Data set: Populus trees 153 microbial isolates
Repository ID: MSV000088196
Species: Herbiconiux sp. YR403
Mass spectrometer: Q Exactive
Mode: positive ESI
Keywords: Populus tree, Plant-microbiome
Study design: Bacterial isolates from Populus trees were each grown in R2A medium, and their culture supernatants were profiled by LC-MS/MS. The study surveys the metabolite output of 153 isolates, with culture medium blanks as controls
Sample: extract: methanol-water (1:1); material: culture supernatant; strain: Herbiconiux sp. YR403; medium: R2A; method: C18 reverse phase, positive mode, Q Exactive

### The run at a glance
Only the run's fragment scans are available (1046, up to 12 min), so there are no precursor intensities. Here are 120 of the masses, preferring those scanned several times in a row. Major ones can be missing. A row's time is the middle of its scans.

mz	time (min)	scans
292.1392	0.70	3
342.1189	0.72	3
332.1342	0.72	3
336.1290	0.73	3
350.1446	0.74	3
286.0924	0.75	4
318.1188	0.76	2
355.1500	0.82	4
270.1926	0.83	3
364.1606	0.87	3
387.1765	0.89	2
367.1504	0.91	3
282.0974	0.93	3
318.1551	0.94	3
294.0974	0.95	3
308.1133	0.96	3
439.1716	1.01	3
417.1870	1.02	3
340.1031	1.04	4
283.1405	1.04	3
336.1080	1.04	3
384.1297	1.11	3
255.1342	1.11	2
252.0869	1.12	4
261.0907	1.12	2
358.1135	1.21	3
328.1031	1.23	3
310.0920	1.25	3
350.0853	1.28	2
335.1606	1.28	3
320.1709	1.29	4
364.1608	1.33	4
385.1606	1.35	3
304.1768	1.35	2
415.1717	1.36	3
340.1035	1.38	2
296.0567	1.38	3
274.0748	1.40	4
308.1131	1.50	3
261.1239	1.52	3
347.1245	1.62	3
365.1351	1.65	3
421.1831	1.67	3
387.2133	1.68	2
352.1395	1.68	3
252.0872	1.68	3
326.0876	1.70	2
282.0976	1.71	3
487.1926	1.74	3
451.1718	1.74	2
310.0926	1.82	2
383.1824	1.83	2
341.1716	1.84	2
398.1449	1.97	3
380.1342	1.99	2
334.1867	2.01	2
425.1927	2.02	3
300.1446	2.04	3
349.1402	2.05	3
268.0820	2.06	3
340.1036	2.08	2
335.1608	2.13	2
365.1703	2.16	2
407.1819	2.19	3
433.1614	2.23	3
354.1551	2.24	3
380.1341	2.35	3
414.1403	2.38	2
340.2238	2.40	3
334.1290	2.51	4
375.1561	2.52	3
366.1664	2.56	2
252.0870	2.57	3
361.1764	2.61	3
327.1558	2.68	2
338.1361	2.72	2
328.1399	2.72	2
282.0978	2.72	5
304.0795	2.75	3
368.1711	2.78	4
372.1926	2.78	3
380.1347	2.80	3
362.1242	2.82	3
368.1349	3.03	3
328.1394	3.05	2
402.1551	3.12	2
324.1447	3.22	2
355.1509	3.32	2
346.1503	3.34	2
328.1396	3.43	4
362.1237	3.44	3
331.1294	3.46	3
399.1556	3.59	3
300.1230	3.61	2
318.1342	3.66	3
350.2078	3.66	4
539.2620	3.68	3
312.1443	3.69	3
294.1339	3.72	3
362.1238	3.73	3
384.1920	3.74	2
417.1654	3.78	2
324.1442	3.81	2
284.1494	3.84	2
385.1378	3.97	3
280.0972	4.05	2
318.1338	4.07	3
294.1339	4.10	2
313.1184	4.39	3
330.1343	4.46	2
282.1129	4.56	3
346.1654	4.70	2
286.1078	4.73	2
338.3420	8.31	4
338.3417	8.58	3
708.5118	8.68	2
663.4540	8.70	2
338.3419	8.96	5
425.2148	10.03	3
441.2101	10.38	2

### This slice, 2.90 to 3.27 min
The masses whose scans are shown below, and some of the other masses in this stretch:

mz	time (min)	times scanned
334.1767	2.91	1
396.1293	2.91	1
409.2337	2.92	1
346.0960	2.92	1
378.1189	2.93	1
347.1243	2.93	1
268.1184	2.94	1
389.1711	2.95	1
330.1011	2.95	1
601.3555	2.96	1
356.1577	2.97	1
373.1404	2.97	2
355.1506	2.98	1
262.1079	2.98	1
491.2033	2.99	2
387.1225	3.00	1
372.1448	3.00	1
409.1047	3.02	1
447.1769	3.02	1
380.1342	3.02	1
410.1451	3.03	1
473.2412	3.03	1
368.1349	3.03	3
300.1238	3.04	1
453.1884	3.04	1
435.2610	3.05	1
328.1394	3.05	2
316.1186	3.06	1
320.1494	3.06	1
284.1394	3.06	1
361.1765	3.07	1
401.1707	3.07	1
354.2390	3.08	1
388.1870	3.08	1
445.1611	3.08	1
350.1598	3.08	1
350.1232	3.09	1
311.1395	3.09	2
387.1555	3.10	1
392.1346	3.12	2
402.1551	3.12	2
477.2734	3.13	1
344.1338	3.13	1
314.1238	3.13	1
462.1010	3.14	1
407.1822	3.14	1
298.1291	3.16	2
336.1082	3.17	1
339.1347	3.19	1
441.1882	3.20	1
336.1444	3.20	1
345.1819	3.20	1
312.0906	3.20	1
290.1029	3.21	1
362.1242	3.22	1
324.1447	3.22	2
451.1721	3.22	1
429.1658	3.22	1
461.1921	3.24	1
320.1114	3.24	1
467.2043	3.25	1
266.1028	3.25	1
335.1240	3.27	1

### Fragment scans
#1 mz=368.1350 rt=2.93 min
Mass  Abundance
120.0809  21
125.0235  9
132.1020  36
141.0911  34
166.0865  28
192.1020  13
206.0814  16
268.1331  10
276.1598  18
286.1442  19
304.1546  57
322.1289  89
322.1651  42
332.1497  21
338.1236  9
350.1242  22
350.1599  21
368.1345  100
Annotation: Precursor loses H2O to 350.1242, CH2O2 to 322.1289, C6H10O5 to 206.0814, C6H8O6 to 192.1020. Low-mass fragments fit 141.0911 C8H13O2+, 132.1020 C6H14NO2+, 125.0235 C6H5O3+, 120.0809 C8H10N+. Often a marker: 120.0809 (phenylalanine immonium); isomers are possible.

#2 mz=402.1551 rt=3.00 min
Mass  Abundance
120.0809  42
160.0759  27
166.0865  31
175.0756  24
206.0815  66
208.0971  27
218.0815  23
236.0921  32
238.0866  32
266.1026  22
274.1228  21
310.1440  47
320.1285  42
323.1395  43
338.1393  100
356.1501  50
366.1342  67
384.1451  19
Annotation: Likely formula C21H23NO7 ([M+H]+, ion C21H24NO7+). Likely class: Carboxylic acids and derivatives.
Fragment ions:
- 120.0809 = C8H10N+
- 160.0759 = C10H10NO+
- 166.0865 = C9H12NO2+
- 175.0756 = C11H11O2+
- 206.0815 = C11H12NO3+
- 208.0971 = C11H14NO3+
- 218.0815 = C12H12NO3+
- 236.0921 = C12H14NO4+
- 238.0866 = C15H12NO2+
- 266.1026 = C13H16NO5+
- 274.1228 = C19H16NO+
- 310.1440 = C19H20NO3+ (loss of C2H4O4)
- 320.1285 = C20H18NO3+
- 338.1393 = C20H20NO4+ (loss of CH2O2 + H2O)
- 356.1501 = C20H22NO5+ (loss of CH2O2)
- 366.1342 = C21H20NO5+ (loss of 2 H2O)
- 384.1451 = C21H22NO6+ (loss of H2O)

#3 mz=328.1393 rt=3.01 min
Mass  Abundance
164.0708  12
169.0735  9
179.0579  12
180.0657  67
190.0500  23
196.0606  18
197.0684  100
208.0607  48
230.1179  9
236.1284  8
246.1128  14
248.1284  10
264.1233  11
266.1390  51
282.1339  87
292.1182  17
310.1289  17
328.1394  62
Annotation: Likely formula C15H21NO7 ([M+H]+, ion C15H22NO7+).
Fragment ions:
- 164.0708 = C9H10NO2+
- 179.0579 = C9H9NO3+•
- 180.0657 = C9H10NO3+
- 196.0606 = C9H10NO4+
- 197.0684 = C9H11NO4+•
- 208.0607 = C10H10NO4+
- 230.1179 = C14H16NO2+
- 236.1284 = C13H18NO3+ (loss of C2H4O4)
- 246.1128 = C14H16NO3+
- 248.1284 = C14H18NO3+ (loss of CH4O4)
- 264.1233 = C14H18NO4+ (loss of CH2O2 + H2O)
- 266.1390 = C14H20NO4+ (loss of CH2O3)
- 282.1339 = C14H20NO5+ (loss of CH2O2)
- 292.1182 = C15H18NO5+ (loss of 2 H2O)
- 310.1289 = C15H20NO6+ (loss of H2O)
- 328.1394 = precursor

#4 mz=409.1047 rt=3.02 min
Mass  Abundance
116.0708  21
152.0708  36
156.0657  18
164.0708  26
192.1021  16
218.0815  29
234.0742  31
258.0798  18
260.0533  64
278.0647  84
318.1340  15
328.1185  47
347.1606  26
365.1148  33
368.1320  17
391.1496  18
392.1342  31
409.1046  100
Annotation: Likely formula C16H22N2O7S ([M+Na]+, ion C16H22N2NaO7S+). This ion alone may not settle the call.
Fragment ions:
- 116.0708 = C5H10NO2+
- 152.0708 = C8H10NO2+
- 156.0657 = C7H10NO3+
- 164.0708 = C9H10NO2+
- 192.1021 = C11H14NO2+
- 234.0742 = C10H13NNaO4+
- 258.0798 = C11H16NO4S+
- 260.0533 = C11H11NNaO5+
- 278.0647 = C11H13NNaO6+
- 365.1148 = C15H22N2NaO5S+ (loss of CO2)
- 409.1046 = precursor

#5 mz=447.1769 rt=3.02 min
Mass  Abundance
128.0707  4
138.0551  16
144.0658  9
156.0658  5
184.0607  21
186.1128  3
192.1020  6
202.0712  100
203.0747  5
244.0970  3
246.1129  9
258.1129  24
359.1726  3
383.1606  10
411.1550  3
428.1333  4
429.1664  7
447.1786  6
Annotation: Ion C22H27N2O8+; neutral C22H26N2O8, RDBE 11; structure open.
Fragment ions:
- 138.0551 = C7H8NO2+
- 144.0658 = C6H10NO3+
- 156.0658 = C7H10NO3+
- 184.0607 = C8H10NO4+
- 192.1020 = C11H14NO2+
- 202.0712 = C8H12NO5+
- 246.1129 = C14H16NO3+
- 258.1129 = C15H16NO3+
- 383.1606 = C21H23N2O5+ (loss of CH2O2 + H2O)
- 429.1664 = C22H25N2O7+ (loss of H2O)
- 447.1786 = precursor

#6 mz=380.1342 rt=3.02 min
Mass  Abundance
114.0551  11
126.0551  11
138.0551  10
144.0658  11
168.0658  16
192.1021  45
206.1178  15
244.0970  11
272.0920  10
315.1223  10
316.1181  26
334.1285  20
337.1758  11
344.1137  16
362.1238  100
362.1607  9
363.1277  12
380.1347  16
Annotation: Ion formula C18H22NO8+; adduct and structure open.
Fragment ions:
- 114.0551 = C5H8NO2+
- 138.0551 = C7H8NO2+
- 144.0658 = C6H10NO3+
- 168.0658 = C8H10NO3+
- 192.1021 = C11H14NO2+
- 206.1178 = C12H16NO2+
- 244.0970 = C14H14NO3+
- 272.0920 = C15H14NO4+
- 316.1181 = C17H18NO5+ (loss of CH2O2 + H2O)
- 334.1285 = C17H20NO6+ (loss of CH2O2)
- 344.1137 = C18H18NO6+ (loss of 2 H2O)
- 362.1238 = C18H20NO7+ (loss of H2O)
- 380.1347 = precursor

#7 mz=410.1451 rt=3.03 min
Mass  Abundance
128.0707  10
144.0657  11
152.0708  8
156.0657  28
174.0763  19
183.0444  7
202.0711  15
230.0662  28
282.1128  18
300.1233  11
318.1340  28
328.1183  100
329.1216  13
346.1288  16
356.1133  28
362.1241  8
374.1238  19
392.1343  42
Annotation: Likely formula C19H23NO9 ([M+H]+, ion C19H24NO9+).
Fragment ions:
- 128.0707 = C6H10NO2+
- 144.0657 = C6H10NO3+
- 152.0708 = C8H10NO2+
- 156.0657 = C7H10NO3+
- 174.0763 = C7H12NO4+
- 183.0444 = C12H7O2+
- 202.0711 = C8H12NO5+
- 230.0662 = C9H12NO6+
- 282.1128 = C17H16NO3+
- 300.1233 = C17H18NO4+
- 318.1340 = C17H20NO5+ (loss of C2H4O4)
- 328.1183 = C18H18NO5+
- 346.1288 = C18H20NO6+ (loss of CH2O2 + H2O)
- 356.1133 = C19H18NO6+ (loss of 3 H2O)
- 362.1241 = C18H20NO7+ (loss of CH4O2)
- 374.1238 = C19H20NO7+ (loss of 2 H2O)
- 392.1343 = C19H22NO8+ (loss of H2O)

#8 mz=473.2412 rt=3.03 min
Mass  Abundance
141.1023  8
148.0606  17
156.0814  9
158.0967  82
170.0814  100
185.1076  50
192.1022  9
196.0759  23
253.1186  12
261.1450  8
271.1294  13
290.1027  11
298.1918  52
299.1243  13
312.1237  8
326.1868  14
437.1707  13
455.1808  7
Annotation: Likely formula C24H32N4O6 ([M+H]+, ion C24H33N4O6+).
Fragment ions:
- 141.1023 = C7H13N2O+
- 148.0606 = C5H10NO4+
- 156.0814 = C11H10N+
- 158.0967 = C11H12N+
- 170.0814 = C8H12NO3+
- 185.1076 = C12H13N2+
- 192.1022 = C11H14NO2+
- 196.0759 = C13H10NO+
- 253.1186 = C12H17N2O4+
- 261.1450 = C11H21N2O5+
- 271.1294 = C12H19N2O5+
- 290.1027 = C15H16NO5+
- 298.1918 = C18H24N3O+
- 299.1243 = C13H19N2O6+
- 312.1237 = C18H18NO4+
- 326.1868 = C19H24N3O2+

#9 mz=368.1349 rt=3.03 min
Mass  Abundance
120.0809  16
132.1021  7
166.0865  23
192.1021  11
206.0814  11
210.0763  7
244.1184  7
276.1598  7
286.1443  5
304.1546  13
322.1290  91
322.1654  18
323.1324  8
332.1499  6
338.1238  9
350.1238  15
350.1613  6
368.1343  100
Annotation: Best ion formula, uncertain: C17H22NO8+. This scan alone may not settle the call.
Fragment ions:
- 120.0809 = C8H10N+
- 132.1021 = C6H14NO2+
- 166.0865 = C9H12NO2+
- 192.1021 = C11H14NO2+
- 206.0814 = C11H12NO3+
- 210.0763 = C10H12NO4+
- 244.1184 = C11H18NO5+
- 322.1290 = C16H20NO6+ (loss of CH2O2)
- 338.1238 = C16H20NO7+ (loss of CH2O)
- 350.1238 = C17H20NO7+ (loss of H2O)
- 368.1343 = precursor

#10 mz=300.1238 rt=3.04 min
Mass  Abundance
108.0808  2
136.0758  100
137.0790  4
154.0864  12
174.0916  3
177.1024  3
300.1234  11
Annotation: Tentative formulas, best first: C17H18NO4+, score 0.51. If right, neutral C17H17NO4, [M+H]+. Under C17H18NO4+: assigned ions: 154.0864 C8H12NO2+, 136.0758 C8H10NO+.

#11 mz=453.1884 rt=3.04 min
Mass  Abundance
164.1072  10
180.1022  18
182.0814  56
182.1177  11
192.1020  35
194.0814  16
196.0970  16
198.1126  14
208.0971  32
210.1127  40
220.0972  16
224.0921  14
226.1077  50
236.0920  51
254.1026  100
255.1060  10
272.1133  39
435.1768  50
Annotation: Tentative formulas, best first: C21H29N2O9+, score 0.51; C22H33N2O4S2+, score 0.18. If right, neutral C21H28N2O9, [M+H]+. Under C21H29N2O9+: assigned ions: 435.1768 C21H27N2O8+, 272.1133 C12H18NO6+, 254.1026 C12H16NO5+, 236.0920 C12H14NO4+, 226.1077 C11H16NO4+, 224.0921 C11H14NO4+, 220.0972 C12H14NO3+, 210.1127 C11H16NO3+, 208.0971 C11H14NO3+, 198.1126 C10H16NO3+, 196.0970 C10H14NO3+, 194.0814 C10H12NO3+, 192.1020 C11H14NO2+, 182.1177 C10H16NO2+, 182.0814 C9H12NO3+, 180.1022 C10H14NO2+, 164.1072 C10H14NO+. Precursor loses H2O to 435.1768.

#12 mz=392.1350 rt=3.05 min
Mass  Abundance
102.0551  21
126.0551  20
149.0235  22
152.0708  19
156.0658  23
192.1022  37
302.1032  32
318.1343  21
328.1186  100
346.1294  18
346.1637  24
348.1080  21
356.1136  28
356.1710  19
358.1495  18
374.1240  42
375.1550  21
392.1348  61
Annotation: Best ion formula, uncertain: C19H22NO8+.
Fragment ions:
- 102.0551 = C4H8NO2+
- 149.0235 = C8H5O3+
- 152.0708 = C8H10NO2+
- 156.0658 = C7H10NO3+
- 192.1022 = C11H14NO2+
- 302.1032 = C16H16NO5+ (loss of C3H6O3)
- 318.1343 = C17H20NO5+ (loss of C2H2O3)
- 328.1186 = C18H18NO5+ (loss of CH2O2 + H2O)
- 346.1294 = C18H20NO6+ (loss of CH2O2)
- 348.1080 = C17H18NO7+ (loss of C2H4O)
- 356.1136 = C19H18NO6+ (loss of 2 H2O)
- 374.1240 = C19H20NO7+ (loss of H2O)
- 392.1348 = precursor
Candidates for C19H21NO8 [M+H]+, with the chance of each:
- 0.18 EiM07-16884, CCCc1cc(=O)oc2cc(OCC(=O)NC(CCC(=O)O)C(=O)O)ccc12
- 0.82 other

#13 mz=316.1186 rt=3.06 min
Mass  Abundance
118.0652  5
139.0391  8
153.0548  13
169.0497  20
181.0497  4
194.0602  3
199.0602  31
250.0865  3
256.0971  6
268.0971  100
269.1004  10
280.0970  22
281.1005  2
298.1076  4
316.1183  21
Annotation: Best ion formula, uncertain: C17H18NO5+.
Fragment ions:
- 118.0652 = C8H8N+
- 139.0391 = C7H7O3+
- 153.0548 = C8H9O3+
- 169.0497 = C8H9O4+
- 181.0497 = C9H9O4+
- 199.0602 = C9H11O5+
- 256.0971 = C15H14NO3+ (loss of C2H4O2)
- 268.0971 = C16H14NO3+ (loss of CH4O2)
- 280.0970 = C17H14NO3+ (loss of 2 H2O)
- 316.1183 = precursor

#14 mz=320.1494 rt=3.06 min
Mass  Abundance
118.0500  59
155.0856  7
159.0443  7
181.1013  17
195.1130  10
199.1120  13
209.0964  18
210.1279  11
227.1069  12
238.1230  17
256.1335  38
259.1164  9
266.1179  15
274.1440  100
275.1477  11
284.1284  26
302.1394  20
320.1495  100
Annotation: Likely formula C17H21NO5 ([M+H]+, ion C17H22NO5+).
Fragment ions:
- 118.0500 = C4H8NO3+
- 155.0856 = C12H11+
- 159.0443 = C10H7O2+
- 181.1013 = C14H13+
- 199.1120 = C14H15O+
- 209.0964 = C15H13O+
- 210.1279 = C15H16N+
- 227.1069 = C15H15O2+ (loss of C2H7NO3)
- 238.1230 = C16H16NO+
- 256.1335 = C16H18NO2+ (loss of CH2O2 + H2O)
- 266.1179 = C17H16NO2+ (loss of 3 H2O)
- 274.1440 = C16H20NO3+ (loss of CH2O2)
- 284.1284 = C17H18NO3+ (loss of 2 H2O)
- 302.1394 = C17H20NO4+ (loss of H2O)
- 320.1495 = precursor

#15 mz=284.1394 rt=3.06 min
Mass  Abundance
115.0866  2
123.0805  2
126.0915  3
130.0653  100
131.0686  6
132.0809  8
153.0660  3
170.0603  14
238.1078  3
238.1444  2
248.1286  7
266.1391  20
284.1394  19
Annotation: Tentative: cyclo(L-Trp-L-Pro) (C16H17N3O2, [M+H]+), O=C1NC(Cc2c[nH]c3ccccc23)C(=O)N2CCCC12, or a close isomer.
Fragment ions:
- 115.0866 = C5H11N2O+
- 130.0653 = C9H8N+
- 132.0809 = C9H10N+
- 153.0660 = C7H9N2O2+
- 170.0603 = C11H8NO+
- 284.1394 = precursor

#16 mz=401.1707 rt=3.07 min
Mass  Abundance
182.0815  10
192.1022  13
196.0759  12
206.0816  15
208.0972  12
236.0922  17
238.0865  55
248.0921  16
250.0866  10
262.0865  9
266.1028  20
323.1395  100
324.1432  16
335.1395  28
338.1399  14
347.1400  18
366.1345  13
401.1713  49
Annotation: Likely formula C21H24N2O6 ([M+H]+, ion C21H25N2O6+).
Fragment ions:
- 182.0815 = C9H12NO3+
- 192.1022 = C11H14NO2+
- 196.0759 = C13H10NO+
- 206.0816 = C11H12NO3+
- 208.0972 = C11H14NO3+
- 236.0922 = C12H14NO4+
- 238.0865 = C15H12NO2+
- 248.0921 = C13H14NO4+
- 250.0866 = C16H12NO2+
- 266.1028 = C13H16NO5+
- 323.1395 = C19H19N2O3+ (loss of C2H6O3)
- 335.1395 = C20H19N2O3+
- 338.1399 = C20H20NO4+ (loss of CH5NO2)
- 347.1400 = C21H19N2O3+ (loss of 3 H2O)
- 366.1345 = C21H20NO5+ (loss of H2O + NH3)
- 401.1713 = precursor

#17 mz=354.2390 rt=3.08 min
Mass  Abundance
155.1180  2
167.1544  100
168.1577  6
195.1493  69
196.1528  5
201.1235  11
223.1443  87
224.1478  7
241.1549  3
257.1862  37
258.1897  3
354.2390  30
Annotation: Likely formula C18H31N3O4 ([M+H]+, ion C18H32N3O4+). Likely class: Carboxylic acids and derivatives.
Fragment ions:
- 167.1544 = C10H19N2+
- 195.1493 = C11H19N2O+
- 201.1235 = C9H17N2O3+
- 223.1443 = C12H19N2O2+
- 257.1862 = C13H25N2O3+ (loss of C5H7NO)
- 354.2390 = precursor

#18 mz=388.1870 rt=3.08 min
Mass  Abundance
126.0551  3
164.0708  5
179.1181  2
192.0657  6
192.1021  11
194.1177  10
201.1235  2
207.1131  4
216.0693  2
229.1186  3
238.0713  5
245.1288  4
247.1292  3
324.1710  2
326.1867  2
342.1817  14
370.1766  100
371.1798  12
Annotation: Likely formula C20H25N3O5 ([M+H]+, ion C20H26N3O5+).
Fragment ions:
- 164.0708 = C9H10NO2+
- 192.0657 = C10H10NO3+
- 192.1021 = C11H14NO2+
- 194.1177 = C11H16NO2+
- 238.0713 = C11H12NO5+
- 342.1817 = C19H24N3O3+ (loss of CH2O2)
- 370.1766 = C20H24N3O4+ (loss of H2O)

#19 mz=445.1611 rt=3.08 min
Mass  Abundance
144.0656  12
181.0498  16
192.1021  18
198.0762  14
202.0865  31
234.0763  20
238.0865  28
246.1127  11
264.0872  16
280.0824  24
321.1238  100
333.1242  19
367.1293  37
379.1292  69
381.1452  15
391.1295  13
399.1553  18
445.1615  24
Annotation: Likely formula C22H24N2O8 ([M+H]+, ion C22H25N2O8+).
Fragment ions:
- 144.0656 = C6H10NO3+
- 181.0498 = C9H9O4+
- 192.1021 = C11H14NO2+
- 198.0762 = C9H12NO4+
- 202.0865 = C12H12NO2+
- 234.0763 = C12H12NO4+
- 238.0865 = C15H12NO2+
- 246.1127 = C14H16NO3+
- 264.0872 = C13H14NO5+
- 280.0824 = C13H14NO6+
- 321.1238 = C19H17N2O3+
- 333.1242 = C20H17N2O3+
- 367.1293 = C20H19N2O5+ (loss of C2H6O3)
- 379.1292 = C21H19N2O5+
- 381.1452 = C21H21N2O5+ (loss of CH2O2 + H2O)
- 391.1295 = C22H19N2O5+ (loss of 3 H2O)
- 399.1553 = C21H23N2O6+ (loss of CH2O2)
- 445.1615 = precursor

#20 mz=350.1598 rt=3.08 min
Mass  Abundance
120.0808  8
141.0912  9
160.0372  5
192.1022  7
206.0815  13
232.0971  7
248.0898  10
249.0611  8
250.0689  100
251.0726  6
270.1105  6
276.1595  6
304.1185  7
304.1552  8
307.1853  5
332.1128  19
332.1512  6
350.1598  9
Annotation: Best ion formula, uncertain: C18H24NO6+. This scan alone may not settle the call.

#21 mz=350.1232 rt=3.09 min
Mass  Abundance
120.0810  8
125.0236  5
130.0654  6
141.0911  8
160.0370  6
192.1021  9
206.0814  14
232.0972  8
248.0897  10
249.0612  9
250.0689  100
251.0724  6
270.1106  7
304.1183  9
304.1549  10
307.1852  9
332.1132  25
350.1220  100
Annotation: Best ion formula, uncertain: C17H20NO7+. This scan alone may not settle the call.

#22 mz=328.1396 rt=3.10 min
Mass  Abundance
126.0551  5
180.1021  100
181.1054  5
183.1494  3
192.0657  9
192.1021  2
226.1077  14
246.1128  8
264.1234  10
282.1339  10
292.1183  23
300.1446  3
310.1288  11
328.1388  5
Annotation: Best ion formula, uncertain: C15H22NO7+.
Fragment ions:
- 180.1021 = C10H14NO2+
- 192.0657 = C10H10NO3+
- 226.1077 = C11H16NO4+
- 246.1128 = C14H16NO3+
- 264.1234 = C14H18NO4+ (loss of CH2O2 + H2O)
- 282.1339 = C14H20NO5+ (loss of CH2O2)
- 292.1183 = C15H18NO5+ (loss of 2 H2O)
- 310.1288 = C15H20NO6+ (loss of H2O)
- 328.1388 = precursor
Candidates for C15H21NO7 [M+H]+, with the chance of each:
- 0.13 CC(=CC1OC(=O)C(C)C1O)C1CNC(C(=O)O)C1CC(=O)O
- 0.87 other

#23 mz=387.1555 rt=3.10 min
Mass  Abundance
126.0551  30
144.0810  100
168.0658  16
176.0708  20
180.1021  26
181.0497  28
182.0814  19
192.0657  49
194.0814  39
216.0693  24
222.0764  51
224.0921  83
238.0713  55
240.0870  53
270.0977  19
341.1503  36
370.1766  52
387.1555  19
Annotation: Best ion formula, uncertain: C20H23N2O6+.
Fragment ions:
- 144.0810 = C10H10N+
- 168.0658 = C8H10NO3+
- 176.0708 = C10H10NO2+
- 180.1021 = C10H14NO2+
- 181.0497 = C9H9O4+
- 182.0814 = C9H12NO3+
- 192.0657 = C10H10NO3+
- 194.0814 = C10H12NO3+
- 222.0764 = C11H12NO4+
- 224.0921 = C11H14NO4+
- 238.0713 = C11H12NO5+
- 240.0870 = C11H14NO5+
- 270.0977 = C12H16NO6+
- 341.1503 = C19H21N2O4+ (loss of CH2O2)
- 387.1555 = precursor

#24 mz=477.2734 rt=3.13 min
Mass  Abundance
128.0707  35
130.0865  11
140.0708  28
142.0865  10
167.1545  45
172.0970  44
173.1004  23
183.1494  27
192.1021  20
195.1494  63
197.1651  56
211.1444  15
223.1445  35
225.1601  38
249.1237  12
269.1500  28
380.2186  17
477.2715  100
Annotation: Tentative formulas, best first: C29H37N2O4+, score 0.27. Low-mass fragments fit 172.0970 C8H14NO3+, 167.1545 C10H19N2+, 142.0865 C7H12NO2+, 140.0708 C7H10NO2+, 130.0865 C6H12NO2+, 128.0707 C6H10NO2+.

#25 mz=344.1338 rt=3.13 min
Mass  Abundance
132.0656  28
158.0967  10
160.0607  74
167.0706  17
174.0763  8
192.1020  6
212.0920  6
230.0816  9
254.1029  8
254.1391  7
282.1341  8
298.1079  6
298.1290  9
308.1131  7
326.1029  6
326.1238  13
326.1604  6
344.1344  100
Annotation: Likely formula C15H21NO8 ([M+H]+, ion C15H22NO8+).
Fragment ions:
- 132.0656 = C5H10NO3+
- 158.0967 = C11H12N+
- 160.0607 = C6H10NO4+
- 167.0706 = C9H11O3+
- 174.0763 = C7H12NO4+
- 192.1020 = C11H14NO2+
- 212.0920 = C10H14NO4+
- 230.0816 = C13H12NO3+
- 254.1029 = C12H16NO5+ (loss of C3H6O3)
- 254.1391 = C13H20NO4+ (loss of C2H2O4)
- 282.1341 = C14H20NO5+ (loss of CH2O3)
- 298.1290 = C14H20NO6+ (loss of CH2O2)
- 308.1131 = C15H18NO6+ (loss of 2 H2O)
- 326.1238 = C15H20NO7+ (loss of H2O)
- 344.1344 = precursor

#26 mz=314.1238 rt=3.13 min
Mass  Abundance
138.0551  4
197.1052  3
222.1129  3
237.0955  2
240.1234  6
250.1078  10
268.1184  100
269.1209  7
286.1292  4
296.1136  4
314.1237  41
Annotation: Likely formula C14H19NO7 ([M+H]+, ion C14H20NO7+).
Fragment ions:
- 240.1234 = C12H18NO4+ (loss of C2H2O3)
- 250.1078 = C13H16NO4+ (loss of CH2O2 + H2O)
- 268.1184 = C13H18NO5+ (loss of CH2O2)
- 314.1237 = precursor

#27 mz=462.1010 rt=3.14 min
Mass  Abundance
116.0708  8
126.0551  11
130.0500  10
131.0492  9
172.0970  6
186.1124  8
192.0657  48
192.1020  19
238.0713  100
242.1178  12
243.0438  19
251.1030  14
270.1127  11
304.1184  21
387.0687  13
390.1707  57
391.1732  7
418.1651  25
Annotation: Precursor loses C2H5NO2 to 387.0687. Low-mass fragments fit 172.0970 C8H14NO3+, 130.0500 C5H8NO3+, 116.0708 C5H10NO2+.

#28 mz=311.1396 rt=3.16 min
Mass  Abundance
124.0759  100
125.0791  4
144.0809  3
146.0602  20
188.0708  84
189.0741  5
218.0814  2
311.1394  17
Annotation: Likely formula C18H18N2O3 ([M+H]+, ion C18H19N2O3+).
Fragment ions:
- 124.0759 = C7H10NO+
- 146.0602 = C9H8NO+
- 188.0708 = C11H10NO2+
- 311.1394 = precursor
Candidates for C18H18N2O3 [M+H]+, with the chance of each:
- 0.10 Cc1cc(=O)cc(C)n1C(Cc1c[nH]c2ccccc12)C(=O)O (in silico)
- 0.04 COc1ccc(NC(Cc2c[nH]c3ccccc23)C(=O)O)cc1
- 0.86 other

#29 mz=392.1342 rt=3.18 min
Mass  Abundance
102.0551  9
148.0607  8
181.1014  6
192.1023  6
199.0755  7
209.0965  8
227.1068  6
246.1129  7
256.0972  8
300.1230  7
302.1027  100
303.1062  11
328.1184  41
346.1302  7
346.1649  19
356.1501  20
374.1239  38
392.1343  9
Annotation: Likely formula C19H21NO8 ([M+H]+, ion C19H22NO8+).
Fragment ions:
- 102.0551 = C4H8NO2+
- 148.0607 = C5H10NO4+
- 181.1014 = C14H13+
- 192.1023 = C11H14NO2+
- 199.0755 = C13H11O2+
- 209.0965 = C15H13O+
- 227.1068 = C15H15O2+
- 246.1129 = C14H16NO3+
- 256.0972 = C15H14NO3+
- 300.1230 = C17H18NO4+ (loss of C2H4O4)
- 302.1027 = C16H16NO5+ (loss of C3H6O3)
- 328.1184 = C18H18NO5+ (loss of CH2O2 + H2O)
- 346.1302 = C18H20NO6+ (loss of CH2O2)
- 374.1239 = C19H20NO7+ (loss of H2O)
- 392.1343 = precursor
Candidates for C19H21NO8 [M+H]+, with the chance of each:
- 0.15 EiM07-16884, CCCc1cc(=O)oc2cc(OCC(=O)NC(CCC(=O)O)C(=O)O)ccc12
- 0.85 other

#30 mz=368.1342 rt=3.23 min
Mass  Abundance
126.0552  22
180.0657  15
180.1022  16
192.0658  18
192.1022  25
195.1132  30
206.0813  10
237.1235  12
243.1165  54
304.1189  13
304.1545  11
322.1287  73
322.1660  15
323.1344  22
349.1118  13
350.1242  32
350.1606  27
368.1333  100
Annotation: Best ion formula, uncertain: C17H22NO8+.
Fragment ions:
- 180.0657 = C9H10NO3+
- 180.1022 = C10H14NO2+
- 192.0658 = C10H10NO3+
- 192.1022 = C11H14NO2+
- 206.0813 = C11H12NO3+
- 304.1189 = C16H18NO5+ (loss of CH2O2 + H2O)
- 322.1287 = C16H20NO6+ (loss of CH2O2)
- 350.1242 = C17H20NO7+ (loss of H2O)
- 368.1333 = precursor

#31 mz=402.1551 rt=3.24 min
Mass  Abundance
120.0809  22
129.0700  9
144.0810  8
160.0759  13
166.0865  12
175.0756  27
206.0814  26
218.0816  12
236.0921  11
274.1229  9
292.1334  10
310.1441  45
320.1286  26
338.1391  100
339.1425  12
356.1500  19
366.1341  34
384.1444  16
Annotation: Likely formula C21H23NO7 ([M+H]+, ion C21H24NO7+). Likely class: Carboxylic acids and derivatives.
Fragment ions:
- 120.0809 = C8H10N+
- 129.0700 = C10H9+
- 144.0810 = C10H10N+
- 160.0759 = C10H10NO+
- 166.0865 = C9H12NO2+
- 175.0756 = C11H11O2+
- 206.0814 = C11H12NO3+
- 218.0816 = C12H12NO3+
- 236.0921 = C12H14NO4+
- 274.1229 = C19H16NO+
- 292.1334 = C19H18NO2+
- 310.1441 = C19H20NO3+ (loss of C2H4O4)
- 320.1286 = C20H18NO3+
- 338.1391 = C20H20NO4+ (loss of CH2O2 + H2O)
- 356.1500 = C20H22NO5+ (loss of CH2O2)
- 366.1341 = C21H20NO5+ (loss of 2 H2O)
- 384.1444 = C21H22NO6+ (loss of H2O)

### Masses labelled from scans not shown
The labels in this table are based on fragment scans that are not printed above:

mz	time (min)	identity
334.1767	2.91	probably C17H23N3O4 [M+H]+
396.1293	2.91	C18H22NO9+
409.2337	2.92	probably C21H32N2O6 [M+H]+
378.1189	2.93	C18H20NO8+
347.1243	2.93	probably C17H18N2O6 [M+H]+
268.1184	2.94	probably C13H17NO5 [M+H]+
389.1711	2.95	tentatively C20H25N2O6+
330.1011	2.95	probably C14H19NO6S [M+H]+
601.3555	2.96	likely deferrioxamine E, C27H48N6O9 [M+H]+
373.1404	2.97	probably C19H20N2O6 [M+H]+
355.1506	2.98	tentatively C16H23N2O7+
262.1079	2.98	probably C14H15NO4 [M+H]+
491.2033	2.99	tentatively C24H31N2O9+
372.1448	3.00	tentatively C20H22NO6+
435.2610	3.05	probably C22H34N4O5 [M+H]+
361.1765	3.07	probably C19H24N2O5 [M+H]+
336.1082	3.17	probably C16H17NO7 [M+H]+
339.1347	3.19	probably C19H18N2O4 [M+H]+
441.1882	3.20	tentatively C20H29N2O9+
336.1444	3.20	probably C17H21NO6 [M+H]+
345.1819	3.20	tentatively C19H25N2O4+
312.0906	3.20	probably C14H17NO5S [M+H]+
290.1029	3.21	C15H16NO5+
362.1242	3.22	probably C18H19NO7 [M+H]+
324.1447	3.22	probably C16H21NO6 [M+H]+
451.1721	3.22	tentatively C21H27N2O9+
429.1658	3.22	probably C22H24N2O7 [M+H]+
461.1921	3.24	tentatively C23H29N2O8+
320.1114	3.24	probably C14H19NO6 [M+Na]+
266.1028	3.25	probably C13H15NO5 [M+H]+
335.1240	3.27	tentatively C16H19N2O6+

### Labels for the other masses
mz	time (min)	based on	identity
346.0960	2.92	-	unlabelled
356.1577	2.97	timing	probably [M+Na]+ of the molecule that gives 334.1767 (C17H23N3O4)
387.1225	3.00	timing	probably [M+H]+ of the molecule that gives 409.1047 (C16H22N2O7S)
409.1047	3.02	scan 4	probably C16H22N2O7S [M+Na]+
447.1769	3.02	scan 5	C22H27N2O8+
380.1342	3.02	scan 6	C18H22NO8+
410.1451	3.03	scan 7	probably C19H23NO9 [M+H]+
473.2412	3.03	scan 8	probably C24H32N4O6 [M+H]+
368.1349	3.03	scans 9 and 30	tentatively C17H22NO8+
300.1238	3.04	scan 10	unlabelled
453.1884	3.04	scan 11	unlabelled
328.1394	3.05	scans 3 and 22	probably C15H21NO7 [M+H]+
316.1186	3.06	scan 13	tentatively C17H18NO5+
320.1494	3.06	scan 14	probably C17H21NO5 [M+H]+
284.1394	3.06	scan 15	tentatively cyclo(L-Trp-L-Pro) or an isomer, C16H17N3O2 [M+H]+
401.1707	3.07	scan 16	probably C21H24N2O6 [M+H]+
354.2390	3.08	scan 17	probably C18H31N3O4 [M+H]+
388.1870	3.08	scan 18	probably C20H25N3O5 [M+H]+
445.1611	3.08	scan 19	probably C22H24N2O8 [M+H]+
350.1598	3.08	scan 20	tentatively C18H24NO6+
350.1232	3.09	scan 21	tentatively C17H20NO7+
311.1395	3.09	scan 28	probably C18H18N2O3 [M+H]+
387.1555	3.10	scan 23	tentatively C20H23N2O6+
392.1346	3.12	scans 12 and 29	probably C19H21NO8 [M+H]+
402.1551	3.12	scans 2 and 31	probably C21H23NO7 [M+H]+
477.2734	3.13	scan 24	unlabelled
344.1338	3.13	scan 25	probably C15H21NO8 [M+H]+
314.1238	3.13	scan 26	probably C14H19NO7 [M+H]+
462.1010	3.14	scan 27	unlabelled
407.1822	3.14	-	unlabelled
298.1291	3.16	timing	probably [M+H]+ of the molecule that gives 320.1114 (C14H19NO6)
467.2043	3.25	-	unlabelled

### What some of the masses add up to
- At 2.91 min, 2 masses probably come from one molecule, C17H23N3O4: 334.1767 [M+H]+ and 356.1577 [M+Na]+.
- At 3.02 min, 2 masses probably come from one molecule, C16H22N2O7S: 409.1047 [M+Na]+ and 387.1225 [M+H]+.
- At 3.24 min, 2 masses probably come from one molecule, C14H19NO6: 320.1114 [M+Na]+ and 298.1291 [M+H]+.